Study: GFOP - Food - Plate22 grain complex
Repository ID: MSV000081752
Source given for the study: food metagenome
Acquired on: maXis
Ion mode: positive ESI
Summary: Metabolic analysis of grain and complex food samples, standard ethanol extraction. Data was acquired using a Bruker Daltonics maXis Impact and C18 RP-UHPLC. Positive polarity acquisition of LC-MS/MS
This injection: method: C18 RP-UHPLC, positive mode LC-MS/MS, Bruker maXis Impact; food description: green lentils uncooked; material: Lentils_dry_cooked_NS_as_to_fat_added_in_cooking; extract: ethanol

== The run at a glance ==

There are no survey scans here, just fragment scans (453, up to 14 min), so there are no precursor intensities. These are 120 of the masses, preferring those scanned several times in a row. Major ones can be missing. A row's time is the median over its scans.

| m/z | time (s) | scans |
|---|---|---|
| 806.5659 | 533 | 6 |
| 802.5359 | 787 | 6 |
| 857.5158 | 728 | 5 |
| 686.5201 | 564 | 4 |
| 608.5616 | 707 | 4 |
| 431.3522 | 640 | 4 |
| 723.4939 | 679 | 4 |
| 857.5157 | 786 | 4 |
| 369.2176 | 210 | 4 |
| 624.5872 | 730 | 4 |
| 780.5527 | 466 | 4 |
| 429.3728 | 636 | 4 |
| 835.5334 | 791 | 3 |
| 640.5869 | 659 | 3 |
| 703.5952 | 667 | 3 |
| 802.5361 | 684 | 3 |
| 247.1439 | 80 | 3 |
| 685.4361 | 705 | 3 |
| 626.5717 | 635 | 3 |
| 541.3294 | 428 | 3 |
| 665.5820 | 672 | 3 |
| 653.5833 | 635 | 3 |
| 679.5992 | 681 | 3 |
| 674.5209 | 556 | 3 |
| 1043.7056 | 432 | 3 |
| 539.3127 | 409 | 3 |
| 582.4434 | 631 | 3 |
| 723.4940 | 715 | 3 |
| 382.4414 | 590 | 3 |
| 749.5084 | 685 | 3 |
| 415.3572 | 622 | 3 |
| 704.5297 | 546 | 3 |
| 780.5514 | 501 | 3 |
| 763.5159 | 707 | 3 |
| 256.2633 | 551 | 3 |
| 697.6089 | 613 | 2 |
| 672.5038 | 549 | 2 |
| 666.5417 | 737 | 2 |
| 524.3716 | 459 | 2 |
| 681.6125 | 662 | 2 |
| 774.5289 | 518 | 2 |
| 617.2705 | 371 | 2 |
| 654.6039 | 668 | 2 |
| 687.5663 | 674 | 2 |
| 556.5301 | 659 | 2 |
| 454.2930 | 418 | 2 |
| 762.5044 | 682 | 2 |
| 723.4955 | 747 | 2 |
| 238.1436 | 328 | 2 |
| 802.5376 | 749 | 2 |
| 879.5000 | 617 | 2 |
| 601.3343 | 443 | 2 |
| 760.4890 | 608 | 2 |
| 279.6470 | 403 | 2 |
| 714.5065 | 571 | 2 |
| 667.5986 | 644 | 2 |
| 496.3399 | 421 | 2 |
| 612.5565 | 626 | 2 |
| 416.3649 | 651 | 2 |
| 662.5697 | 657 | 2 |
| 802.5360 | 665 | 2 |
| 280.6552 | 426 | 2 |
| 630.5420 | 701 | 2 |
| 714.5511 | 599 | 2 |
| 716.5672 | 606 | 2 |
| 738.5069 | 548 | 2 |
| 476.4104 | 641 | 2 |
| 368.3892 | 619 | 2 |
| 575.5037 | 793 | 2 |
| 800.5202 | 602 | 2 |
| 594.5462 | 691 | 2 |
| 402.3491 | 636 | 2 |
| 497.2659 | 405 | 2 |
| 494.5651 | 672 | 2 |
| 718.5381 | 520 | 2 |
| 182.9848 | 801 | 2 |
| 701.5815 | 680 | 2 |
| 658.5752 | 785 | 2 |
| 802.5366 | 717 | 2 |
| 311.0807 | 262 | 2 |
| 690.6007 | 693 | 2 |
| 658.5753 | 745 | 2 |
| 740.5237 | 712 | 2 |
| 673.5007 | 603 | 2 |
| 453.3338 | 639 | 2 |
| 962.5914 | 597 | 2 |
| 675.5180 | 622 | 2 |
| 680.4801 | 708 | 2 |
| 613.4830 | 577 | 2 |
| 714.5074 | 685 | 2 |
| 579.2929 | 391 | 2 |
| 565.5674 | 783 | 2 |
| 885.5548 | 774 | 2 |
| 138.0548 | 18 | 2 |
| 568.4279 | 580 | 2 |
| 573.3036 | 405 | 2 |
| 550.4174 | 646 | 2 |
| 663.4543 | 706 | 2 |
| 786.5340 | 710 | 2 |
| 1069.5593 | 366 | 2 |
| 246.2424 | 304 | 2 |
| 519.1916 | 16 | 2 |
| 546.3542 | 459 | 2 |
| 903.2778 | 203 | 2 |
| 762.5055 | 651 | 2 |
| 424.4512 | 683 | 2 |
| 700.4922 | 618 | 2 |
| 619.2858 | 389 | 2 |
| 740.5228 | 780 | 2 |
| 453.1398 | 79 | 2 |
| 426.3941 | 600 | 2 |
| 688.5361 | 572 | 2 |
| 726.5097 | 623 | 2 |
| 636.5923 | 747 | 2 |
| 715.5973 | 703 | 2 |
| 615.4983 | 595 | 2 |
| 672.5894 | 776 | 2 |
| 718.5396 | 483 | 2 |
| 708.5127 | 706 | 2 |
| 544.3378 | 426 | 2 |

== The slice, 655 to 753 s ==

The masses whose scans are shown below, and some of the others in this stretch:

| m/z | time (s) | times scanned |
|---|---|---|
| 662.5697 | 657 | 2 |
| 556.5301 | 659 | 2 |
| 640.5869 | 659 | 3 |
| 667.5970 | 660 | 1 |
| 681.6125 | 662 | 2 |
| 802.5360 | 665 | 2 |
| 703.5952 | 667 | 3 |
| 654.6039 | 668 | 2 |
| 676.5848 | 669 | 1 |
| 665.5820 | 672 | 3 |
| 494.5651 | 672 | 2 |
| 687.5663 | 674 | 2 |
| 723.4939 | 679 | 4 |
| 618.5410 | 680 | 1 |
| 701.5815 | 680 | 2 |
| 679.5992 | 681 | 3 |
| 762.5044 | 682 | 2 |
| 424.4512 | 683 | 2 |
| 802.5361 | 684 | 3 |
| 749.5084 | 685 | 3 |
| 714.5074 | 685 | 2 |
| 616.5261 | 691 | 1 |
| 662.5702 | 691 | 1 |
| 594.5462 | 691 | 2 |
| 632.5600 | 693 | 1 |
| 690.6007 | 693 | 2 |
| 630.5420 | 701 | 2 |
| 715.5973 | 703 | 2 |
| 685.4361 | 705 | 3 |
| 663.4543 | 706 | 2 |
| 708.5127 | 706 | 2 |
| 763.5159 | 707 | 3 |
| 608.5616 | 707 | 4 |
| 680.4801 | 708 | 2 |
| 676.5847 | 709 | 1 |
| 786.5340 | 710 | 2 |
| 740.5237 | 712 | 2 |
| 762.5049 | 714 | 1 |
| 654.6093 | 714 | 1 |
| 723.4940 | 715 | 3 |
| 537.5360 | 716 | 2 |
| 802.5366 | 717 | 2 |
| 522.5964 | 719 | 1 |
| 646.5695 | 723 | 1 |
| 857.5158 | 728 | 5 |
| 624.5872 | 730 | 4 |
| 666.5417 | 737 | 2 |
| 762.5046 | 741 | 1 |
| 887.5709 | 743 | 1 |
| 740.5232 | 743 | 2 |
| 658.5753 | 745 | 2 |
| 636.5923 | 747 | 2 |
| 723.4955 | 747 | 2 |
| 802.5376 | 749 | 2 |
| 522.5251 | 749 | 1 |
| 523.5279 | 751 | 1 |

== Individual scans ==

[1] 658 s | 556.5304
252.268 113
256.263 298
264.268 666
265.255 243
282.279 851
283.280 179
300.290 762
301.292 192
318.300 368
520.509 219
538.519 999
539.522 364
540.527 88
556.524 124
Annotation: Ion formula C34H70NO4+; adduct and structure open. Estimated probability 1.00. Class: Sphingolipids.
Peak assignments:
m/z 252.268 C17H34N+
m/z 256.263 C16H34NO+
m/z 264.268 C18H34N+
m/z 282.279 C18H36NO+
m/z 300.290 C18H38NO2+
m/z 318.300 C18H40NO3+
m/z 520.509 C34H66NO2+ loss of 2 H2O
m/z 538.519 C34H68NO3+ loss of H2O
m/z 556.524 C34H70NO4+ (precursor)

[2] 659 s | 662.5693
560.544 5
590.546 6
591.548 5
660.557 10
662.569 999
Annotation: Ion formula C39H77NNaO5+; adduct and structure open. Another ion of the same compound would help confirm this.

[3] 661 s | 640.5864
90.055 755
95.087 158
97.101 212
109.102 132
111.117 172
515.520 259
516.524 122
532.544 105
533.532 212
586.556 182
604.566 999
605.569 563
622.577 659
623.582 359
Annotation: A weak lead: FA 36:0;O2 amide of beta-alanine, C39H77NO5, [M+H]+. Estimated probability 0.51.
Peak assignments:
m/z 90.055 C3H8NO2+
m/z 97.101 C7H13+
m/z 109.102 C8H13+
m/z 111.117 C8H15+
m/z 515.520 C36H67O+
m/z 532.544 C36H70NO+
m/z 533.532 C36H69O2+
m/z 586.556 C39H72NO2+ loss of 3 H2O
m/z 604.566 C39H74NO3+ loss of 2 H2O
m/z 622.577 C39H76NO4+ loss of H2O

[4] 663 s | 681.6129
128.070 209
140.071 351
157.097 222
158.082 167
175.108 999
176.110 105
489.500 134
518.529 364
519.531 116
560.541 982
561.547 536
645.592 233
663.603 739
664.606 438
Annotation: C41H81N2O5+; most likely C41H80N2O5 as [M+H]+. No structure assigned. Estimated probability 0.95.
Peak assignments:
m/z 140.071 C7H10NO2+
m/z 157.097 C7H13N2O2+
m/z 158.082 C7H12NO3+
m/z 175.108 C7H15N2O3+
m/z 518.529 C35H68NO+
m/z 560.541 C37H70NO2+
m/z 645.592 C41H77N2O3+ loss of 2 H2O
m/z 663.603 C41H79N2O4+ loss of H2O

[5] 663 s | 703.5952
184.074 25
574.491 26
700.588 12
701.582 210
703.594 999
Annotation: Appears at about the same time as scan 4, and together they fit one molecule, C41H80N2O5, as [M+H]+ there and [M+Na]+ here. That would make the ion C41H80N2NaO5+.

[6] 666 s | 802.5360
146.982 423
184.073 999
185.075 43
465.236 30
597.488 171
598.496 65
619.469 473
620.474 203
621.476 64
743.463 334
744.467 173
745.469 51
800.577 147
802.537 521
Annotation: Ion formula C44H78NNaO8P+; adduct and structure open. Estimated probability 0.94. Class: Glycerophospholipids.
Peak assignments:
m/z 146.982 C2H5NaO4P+
m/z 743.463 C41H69NaO8P+ loss of C3H9N
m/z 744.467 C41H70NaO8P+•
m/z 802.537 C44H78NNaO8P+ (precursor)

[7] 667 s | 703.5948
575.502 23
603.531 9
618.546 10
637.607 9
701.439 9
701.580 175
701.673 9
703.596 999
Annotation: Appears at about the same time as scan 4, and together they fit one molecule, C41H80N2O5, as [M+H]+ there and [M+Na]+ here. The ion is then C41H80N2NaO5+.

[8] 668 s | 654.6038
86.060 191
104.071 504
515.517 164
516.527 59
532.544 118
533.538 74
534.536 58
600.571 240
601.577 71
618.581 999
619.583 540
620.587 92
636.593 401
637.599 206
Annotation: C40H80NO5+; most likely C40H79NO5 as [M+H]+. No structure assigned. Estimated probability 0.98.
Peak assignments:
m/z 86.060 C4H8NO+
m/z 104.071 C4H10NO2+
m/z 532.544 C36H70NO+
m/z 600.571 C40H74NO2+ loss of 3 H2O
m/z 618.581 C40H76NO3+ loss of 2 H2O
m/z 636.593 C40H78NO4+ loss of H2O

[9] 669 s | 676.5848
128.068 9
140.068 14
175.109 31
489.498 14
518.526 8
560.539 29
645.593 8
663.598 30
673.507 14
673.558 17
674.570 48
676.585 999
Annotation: Comes out with scan 8, and the two masses fit one molecule, C40H79NO5, as [M+H]+ there and [M+Na]+ here. That would make the ion C40H79NNaO5+.

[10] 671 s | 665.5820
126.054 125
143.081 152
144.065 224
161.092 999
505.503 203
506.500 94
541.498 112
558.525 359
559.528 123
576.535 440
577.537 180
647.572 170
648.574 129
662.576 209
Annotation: Ion formula probably C40H77N2O5+. Estimated probability 0.69.
Peak assignments:
m/z 126.054 C6H8NO2+
m/z 143.081 C6H11N2O2+
m/z 144.065 C6H10NO3+
m/z 161.092 C6H13N2O3+
m/z 541.498 C37H65O2+
m/z 558.525 C37H68NO2+
m/z 576.535 C37H70NO3+ loss of C3H7NO2
m/z 647.572 C40H75N2O4+ loss of H2O

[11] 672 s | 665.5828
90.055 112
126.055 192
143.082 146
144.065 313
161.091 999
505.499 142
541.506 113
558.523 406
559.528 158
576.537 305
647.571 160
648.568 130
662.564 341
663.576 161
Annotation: Ion formula probably C40H77N2O5+. Estimated probability 0.69.
Peak assignments:
m/z 90.055 C3H8NO2+
m/z 126.055 C6H8NO2+
m/z 143.082 C6H11N2O2+
m/z 144.065 C6H10NO3+
m/z 161.091 C6H13N2O3+
m/z 505.499 C34H65O2+
m/z 558.523 C37H68NO2+
m/z 576.537 C37H70NO3+ loss of C3H7NO2
m/z 647.571 C40H75N2O4+ loss of H2O

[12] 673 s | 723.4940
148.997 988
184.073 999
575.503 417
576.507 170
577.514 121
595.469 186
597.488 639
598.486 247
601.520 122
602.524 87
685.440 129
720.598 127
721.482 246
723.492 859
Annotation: Tentative formulas, best first: C39H73NaO8P+, score 0.38. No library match.

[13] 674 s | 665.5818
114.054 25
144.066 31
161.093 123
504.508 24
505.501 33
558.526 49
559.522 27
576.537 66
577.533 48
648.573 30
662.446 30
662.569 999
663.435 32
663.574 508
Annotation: Reads as inorganic or metal-containing ion. Estimated probability 0.65.

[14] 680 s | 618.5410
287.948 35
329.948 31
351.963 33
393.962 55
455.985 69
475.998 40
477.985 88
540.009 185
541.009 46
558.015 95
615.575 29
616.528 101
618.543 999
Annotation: Reads as inorganic or metal-containing ion. Estimated probability 0.65.

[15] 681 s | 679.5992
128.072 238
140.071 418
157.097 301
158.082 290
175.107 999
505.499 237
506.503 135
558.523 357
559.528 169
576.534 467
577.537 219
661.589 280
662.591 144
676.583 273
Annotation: Precursor loses H2O to 661.589. Small ions: 158.082 C7H12NO3+, 140.071 C7H10NO2+, 128.072 C6H10NO2+. Formula: undetermined. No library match.

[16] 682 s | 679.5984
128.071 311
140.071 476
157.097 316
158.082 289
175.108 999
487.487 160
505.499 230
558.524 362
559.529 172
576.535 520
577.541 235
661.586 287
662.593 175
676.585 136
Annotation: Precursor loses H2O to 661.586. Tentative formulas, best first: C41H79N2O5+, score 0.86. If right, neutral C41H78N2O5, [M+H]+. Under C41H79N2O5+: peaks explained: 661.586 C41H77N2O4+, 576.535 C37H70NO3+, 558.524 C37H68NO2+, 505.499 C34H65O2+, 487.487 C34H63O+, 175.108 C7H15N2O3+, 158.082 C7H12NO3+, 157.097 C7H13N2O2+, 140.071 C7H10NO2+, 128.071 C6H10NO2+. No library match.

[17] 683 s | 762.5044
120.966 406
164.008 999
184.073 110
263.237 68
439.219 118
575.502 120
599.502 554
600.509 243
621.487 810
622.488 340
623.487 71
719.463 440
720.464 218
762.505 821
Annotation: Ion formula C41H74NNaO8P+; adduct and structure open. Estimated probability 0.95.
Peak assignments:
m/z 164.008 C2H8NNaO4P+
m/z 263.237 C18H31O+
m/z 719.463 C39H69NaO8P+ loss of C2H5N
m/z 762.505 C41H74NNaO8P+ (precursor)

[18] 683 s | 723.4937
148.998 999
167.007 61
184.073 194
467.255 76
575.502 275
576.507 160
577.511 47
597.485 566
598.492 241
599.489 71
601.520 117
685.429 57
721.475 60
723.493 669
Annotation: [M+Na]+ of C39H73O8P; a weak lead is CCCCCC=CCC=CCCCCCCCC(=O)OCC(COP(=O)(O)OCC)OC(=O)CCCCCCCCCCCCCCC or something close to it. Estimated probability 0.53. Class: Glycerophospholipids.
Peak assignments:
m/z 148.998 C2H7NaO4P+
m/z 467.255 C23H41NaO6P+
m/z 598.492 C37H67NaO4+•
m/z 601.520 C37H70NaO4+
m/z 723.493 C39H73NaO8P+ (precursor)

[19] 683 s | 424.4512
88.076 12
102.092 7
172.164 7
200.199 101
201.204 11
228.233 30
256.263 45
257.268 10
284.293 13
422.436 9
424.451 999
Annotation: Small ions: 102.092 C5H12NO+, 88.076 C4H10NO+. Formula: undetermined. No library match.

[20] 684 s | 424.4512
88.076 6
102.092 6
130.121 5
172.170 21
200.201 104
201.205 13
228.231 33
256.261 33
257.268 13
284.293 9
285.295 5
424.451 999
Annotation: C28H58NO+; most likely C28H57NO as [M+H]+. No structure assigned. Estimated probability 0.98. Class: Fatty Acyls.
Candidates for C28H57NO [M+H]+, with the chance of each:
0.46 N-hexadecyldodecanamide, CCCCCCCCCCCCCCCCNC(=O)CCCCCCCCCCC
0.14 N-dodecylhexadecanamide, CCCCCCCCCCCCCCCC(=O)NCCCCCCCCCCCC
0.07 N-octadecyldecanamide, CCCCCCCCCCCCCCCCCCNC(=O)CCCCCCCCC
0.04 N-octylicosanamide, CCCCCCCCCCCCCCCCCCCC(=O)NCCCCCCCC
0.03 N-tetradecyltetradecanamide, CCCCCCCCCCCCCCNC(=O)CCCCCCCCCCCCC
0.26 other
Peak assignments:
m/z 88.076 C4H10NO+
m/z 102.092 C5H12NO+
m/z 172.170 C10H22NO+
m/z 200.201 C12H26NO+
m/z 228.231 C14H30NO+
m/z 424.451 C28H58NO+ (precursor)

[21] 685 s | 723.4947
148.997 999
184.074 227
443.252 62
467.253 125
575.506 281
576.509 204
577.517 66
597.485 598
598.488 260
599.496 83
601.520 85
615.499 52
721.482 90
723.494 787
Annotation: [M+Na]+ of C39H73O8P; a weak lead is CCCCCC=CCC=CCCCCCCCC(=O)OCC(COP(=O)(O)OCC)OC(=O)CCCCCCCCCCCCCCC or something close to it. Estimated probability 0.53. Class: Glycerophospholipids.
Peak assignments:
m/z 148.997 C2H7NaO4P+
m/z 443.252 C21H41NaO6P+
m/z 467.253 C23H41NaO6P+
m/z 575.506 C37H67O4+
m/z 601.520 C37H70NaO4+
m/z 723.494 C39H73NaO8P+ (precursor)

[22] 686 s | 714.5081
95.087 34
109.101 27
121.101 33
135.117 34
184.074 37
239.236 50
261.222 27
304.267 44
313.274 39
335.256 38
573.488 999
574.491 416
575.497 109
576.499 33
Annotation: Fragments are those of a phosphatidylethanolamine. Mass fits PE 34:3, C39H72NO8P, as [M+H]+.
Peak assignments:
m/z 239.236 C16H31O+
m/z 573.488 C37H65O4+

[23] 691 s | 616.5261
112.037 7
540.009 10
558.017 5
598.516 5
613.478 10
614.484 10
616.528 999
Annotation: Ion formula C37H71NNaO4+; adduct and structure open. Another ion of the same compound would help confirm this.

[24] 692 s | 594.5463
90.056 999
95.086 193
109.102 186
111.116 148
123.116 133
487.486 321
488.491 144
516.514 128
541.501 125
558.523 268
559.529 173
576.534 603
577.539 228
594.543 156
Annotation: A weak lead: FA 34:1;O amide of beta-alanine, C37H71NO4, [M+H]+. Estimated probability 0.51.
Peak assignments:
m/z 90.056 C3H8NO2+
m/z 95.086 C7H11+
m/z 109.102 C8H13+
m/z 111.116 C8H15+
m/z 123.116 C9H15+
m/z 487.486 C34H63O+
m/z 516.514 C35H66NO+ loss of C2H6O3
m/z 541.501 C37H65O2+ loss of 2 H2O + NH3
m/z 558.523 C37H68NO2+ loss of 2 H2O
m/z 576.534 C37H70NO3+ loss of H2O
m/z 594.543 C37H72NO4+ (precursor)

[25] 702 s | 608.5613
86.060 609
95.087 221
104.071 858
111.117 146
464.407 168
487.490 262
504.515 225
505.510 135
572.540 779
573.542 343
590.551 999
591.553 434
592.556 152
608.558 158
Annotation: C38H74NO4+; most likely C38H73NO4 as [M+H]+. No structure assigned. A better scan would help confirm this. Estimated probability 0.71.
Peak assignments:
m/z 86.060 C4H8NO+
m/z 95.087 C7H11+
m/z 104.071 C4H10NO2+
m/z 111.117 C8H15+
m/z 504.515 C34H66NO+
m/z 572.540 C38H70NO2+ loss of 2 H2O
m/z 590.551 C38H72NO3+ loss of H2O
m/z 608.558 C38H74NO4+ (precursor)

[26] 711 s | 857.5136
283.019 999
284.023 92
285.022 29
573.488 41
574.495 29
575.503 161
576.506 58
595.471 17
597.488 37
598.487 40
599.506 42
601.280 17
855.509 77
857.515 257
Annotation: C43H79NaO13P+; most likely C43H79O13P as [M+Na]+. No structure assigned. Estimated probability 0.97.
Peak assignments:
m/z 283.019 C6H13NaO9P+
m/z 599.506 C39H67O4+

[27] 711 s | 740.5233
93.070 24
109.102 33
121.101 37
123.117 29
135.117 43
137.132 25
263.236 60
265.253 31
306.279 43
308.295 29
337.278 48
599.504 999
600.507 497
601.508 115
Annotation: phosphatidylethanolamine; PE 36:4; C41H74NO8P; [M+H]+.
Peak assignments:
m/z 135.117 C10H15+
m/z 263.236 C18H31O+
m/z 306.279 C20H36NO+
m/z 599.504 C39H67O4+

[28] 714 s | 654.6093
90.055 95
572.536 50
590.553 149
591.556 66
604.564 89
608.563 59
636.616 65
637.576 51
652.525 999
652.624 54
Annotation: Reads as inorganic or metal-containing ion. Estimated probability 0.65.

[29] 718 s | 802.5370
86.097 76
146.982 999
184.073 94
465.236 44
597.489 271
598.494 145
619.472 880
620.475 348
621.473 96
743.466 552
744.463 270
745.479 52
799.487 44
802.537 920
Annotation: [M+Na]+ of PC 36:5, C44H78NO8P. Estimated probability 0.98.
Peak assignments:
m/z 86.097 C5H12N+
m/z 146.982 C2H5NaO4P+
m/z 743.466 C41H69NaO8P+ loss of C3H9N
m/z 745.479 C41H71NaO8P+ loss of C3H7N
m/z 802.537 C44H78NNaO8P+ (precursor)

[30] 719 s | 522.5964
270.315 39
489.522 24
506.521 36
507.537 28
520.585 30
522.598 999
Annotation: Ion formula C36H76N+; adduct and structure open.

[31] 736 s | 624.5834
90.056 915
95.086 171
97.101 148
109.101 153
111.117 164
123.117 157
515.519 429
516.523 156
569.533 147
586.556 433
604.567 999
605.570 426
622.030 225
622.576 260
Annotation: Small ions: 123.117 C9H15+, 111.117 C8H15+, 109.101 C8H13+, 97.101 C7H13+, 95.086 C7H11+, 90.056 C3H8NO2+. Formula: undetermined. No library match.

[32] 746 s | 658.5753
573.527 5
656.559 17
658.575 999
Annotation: Ion formula C40H77NNaO4+; adduct and structure open. Another ion of the same compound would help confirm this.

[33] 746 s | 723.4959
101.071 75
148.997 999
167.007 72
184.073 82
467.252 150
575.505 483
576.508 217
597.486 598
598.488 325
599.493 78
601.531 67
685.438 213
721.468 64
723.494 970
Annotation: [M+Na]+ of C39H73O8P; a weak lead is CCCCCC=CCC=CCCCCCCCC(=O)OCC(COP(=O)(O)OCC)OC(=O)CCCCCCCCCCCCCCC or something close to it. Estimated probability 0.53. Class: Glycerophospholipids.
Peak assignments:
m/z 148.997 C2H7NaO4P+
m/z 167.007 C2H9NaO5P+
m/z 467.252 C23H41NaO6P+
m/z 575.505 C37H67O4+
m/z 723.494 C39H73NaO8P+ (precursor)

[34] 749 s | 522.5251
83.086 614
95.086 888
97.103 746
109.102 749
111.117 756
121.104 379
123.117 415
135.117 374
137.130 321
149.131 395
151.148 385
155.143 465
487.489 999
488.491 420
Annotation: Ion formula probably C34H68NO2+. Estimated probability 0.80.
Peak assignments:
m/z 83.086 C6H11+
m/z 95.086 C7H11+
m/z 109.102 C8H13+
m/z 111.117 C8H15+
m/z 123.117 C9H15+
m/z 135.117 C10H15+
m/z 151.148 C11H19+
m/z 155.143 C10H19O+
m/z 487.489 C34H63O+ loss of H2O + NH3

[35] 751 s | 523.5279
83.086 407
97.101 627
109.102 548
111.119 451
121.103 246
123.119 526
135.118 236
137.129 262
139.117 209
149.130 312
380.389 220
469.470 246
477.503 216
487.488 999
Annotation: Ion formula probably C34H68NO2+. What was isolated is the M+1 isotope of that ion. Estimated probability 0.79.

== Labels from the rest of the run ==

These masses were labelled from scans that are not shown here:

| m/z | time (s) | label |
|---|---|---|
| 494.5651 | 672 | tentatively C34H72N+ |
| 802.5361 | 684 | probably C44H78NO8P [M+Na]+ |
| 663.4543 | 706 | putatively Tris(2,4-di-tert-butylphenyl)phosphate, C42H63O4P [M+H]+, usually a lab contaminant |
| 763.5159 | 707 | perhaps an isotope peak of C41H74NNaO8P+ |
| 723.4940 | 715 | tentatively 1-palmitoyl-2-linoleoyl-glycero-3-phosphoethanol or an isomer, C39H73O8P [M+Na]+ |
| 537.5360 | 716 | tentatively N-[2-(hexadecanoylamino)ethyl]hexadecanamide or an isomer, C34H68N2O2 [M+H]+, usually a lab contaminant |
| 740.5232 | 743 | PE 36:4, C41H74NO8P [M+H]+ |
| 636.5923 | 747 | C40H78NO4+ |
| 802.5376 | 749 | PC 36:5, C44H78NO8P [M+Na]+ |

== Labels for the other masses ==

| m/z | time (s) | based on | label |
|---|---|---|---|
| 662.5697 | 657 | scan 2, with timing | probably [M+Na]+ of the molecule that gives 640.5869 (tentatively FA 36:0;O2 amide of beta-alanine) |
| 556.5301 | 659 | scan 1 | C34H70NO4+ |
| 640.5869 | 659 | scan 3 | tentatively FA 36:0;O2 amide of beta-alanine, C39H77NO5 [M+H]+ |
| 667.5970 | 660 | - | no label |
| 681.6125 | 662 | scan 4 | probably C41H80N2O5 [M+H]+ |
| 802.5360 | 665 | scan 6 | C44H78NNaO8P+ |
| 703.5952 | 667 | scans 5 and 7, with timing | probably [M+Na]+ of the molecule that gives 681.6125 (C41H80N2O5) |
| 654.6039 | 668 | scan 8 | probably C40H79NO5 [M+H]+ |
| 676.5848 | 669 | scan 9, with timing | probably [M+Na]+ of the molecule that gives 654.6039 (C40H79NO5) |
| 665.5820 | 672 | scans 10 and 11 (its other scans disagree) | tentatively C40H77N2O5+ |
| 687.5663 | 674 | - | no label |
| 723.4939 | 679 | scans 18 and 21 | tentatively CCCCCC=CCC=CCCCCCCCC(=O)OCC(COP(=O)(O)OCC)OC(=O)CCCCCCCCCCCCCCC or an isomer, C39H73O8P [M+Na]+ |
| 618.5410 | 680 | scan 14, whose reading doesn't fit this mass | no label |
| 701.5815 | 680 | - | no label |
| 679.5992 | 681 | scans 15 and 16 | no label |
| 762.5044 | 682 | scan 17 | C41H74NNaO8P+ |
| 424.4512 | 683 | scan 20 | probably C28H57NO [M+H]+ |
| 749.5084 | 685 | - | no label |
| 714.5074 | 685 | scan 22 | PE 34:3, C39H72NO8P [M+H]+ |
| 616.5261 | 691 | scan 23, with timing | probably [M+Na]+ of the molecule that gives 594.5462 (tentatively FA 34:1;O amide of beta-alanine) |
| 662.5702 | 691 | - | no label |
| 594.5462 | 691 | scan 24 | tentatively FA 34:1;O amide of beta-alanine, C37H71NO4 [M+H]+ |
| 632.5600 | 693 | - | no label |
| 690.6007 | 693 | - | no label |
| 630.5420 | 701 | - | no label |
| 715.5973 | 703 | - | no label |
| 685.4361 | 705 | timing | probably [M+Na]+ of the molecule that gives 663.4543 (putatively Tris(2,4-di-tert-butylphenyl)phosphate), usually a lab contaminant |
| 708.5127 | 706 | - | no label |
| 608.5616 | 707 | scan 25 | probably C38H73NO4 [M+H]+ |
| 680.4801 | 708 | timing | probably [M+NH4]+ of the molecule that gives 663.4543 (putatively Tris(2,4-di-tert-butylphenyl)phosphate), usually a lab contaminant |
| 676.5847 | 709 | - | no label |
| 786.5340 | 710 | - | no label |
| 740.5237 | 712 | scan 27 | PE 36:4, C41H74NO8P [M+H]+ |
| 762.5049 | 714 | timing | probably [M+Na]+ of the molecule that gives 740.5237 (PE 36:4) |
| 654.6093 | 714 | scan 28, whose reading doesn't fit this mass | no label |
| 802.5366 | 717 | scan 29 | PC 36:5, C44H78NO8P [M+Na]+ |
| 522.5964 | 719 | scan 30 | probably C36H76N+ |
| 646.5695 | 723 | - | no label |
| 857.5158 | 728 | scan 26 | probably C43H79O13P [M+Na]+ |
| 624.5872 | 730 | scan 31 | no label |
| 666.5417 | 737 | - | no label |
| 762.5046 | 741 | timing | probably [M+Na]+ of the molecule that gives 740.5232 (PE 36:4) |
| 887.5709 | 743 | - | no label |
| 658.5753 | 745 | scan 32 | probably C40H77NNaO4+ |
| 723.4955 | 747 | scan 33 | tentatively CCCCCC=CCC=CCCCCCCCC(=O)OCC(COP(=O)(O)OCC)OC(=O)CCCCCCCCCCCCCCC or an isomer, C39H73O8P [M+Na]+ |
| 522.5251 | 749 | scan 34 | tentatively C34H68NO2+ |
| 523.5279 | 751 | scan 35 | perhaps an isotope peak of C34H68NO2+ |

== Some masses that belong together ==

- At 659 s, 2 masses probably come from one molecule, tentatively FA 36:0;O2 amide of beta-alanine (C39H77NO5): 640.5869 [M+H]+ and 662.5697 [M+Na]+.
- At 662 s, 2 masses probably come from one molecule, C41H80N2O5: 681.6125 [M+H]+ and 703.5952 [M+Na]+.
- At 668 s, 2 masses probably come from one molecule, C40H79NO5: 654.6039 [M+H]+ and 676.5848 [M+Na]+.
- At 691 s, 2 masses probably come from one molecule, tentatively FA 34:1;O amide of beta-alanine (C37H71NO4): 594.5462 [M+H]+ and 616.5261 [M+Na]+.
- At 706 s, 3 masses probably come from one molecule, putatively Tris(2,4-di-tert-butylphenyl)phosphate (C42H63O4P), usually a lab contaminant: 663.4543 [M+H]+, 685.4361 [M+Na]+ and 680.4801 [M+NH4]+.
- At 712 s, 2 masses probably come from one molecule, PE 36:4 (C41H74NO8P): 740.5237 [M+H]+ and 762.5049 [M+Na]+.
- At 743 s, 2 masses probably come from one molecule, PE 36:4 (C41H74NO8P): 740.5232 [M+H]+ and 762.5046 [M+Na]+.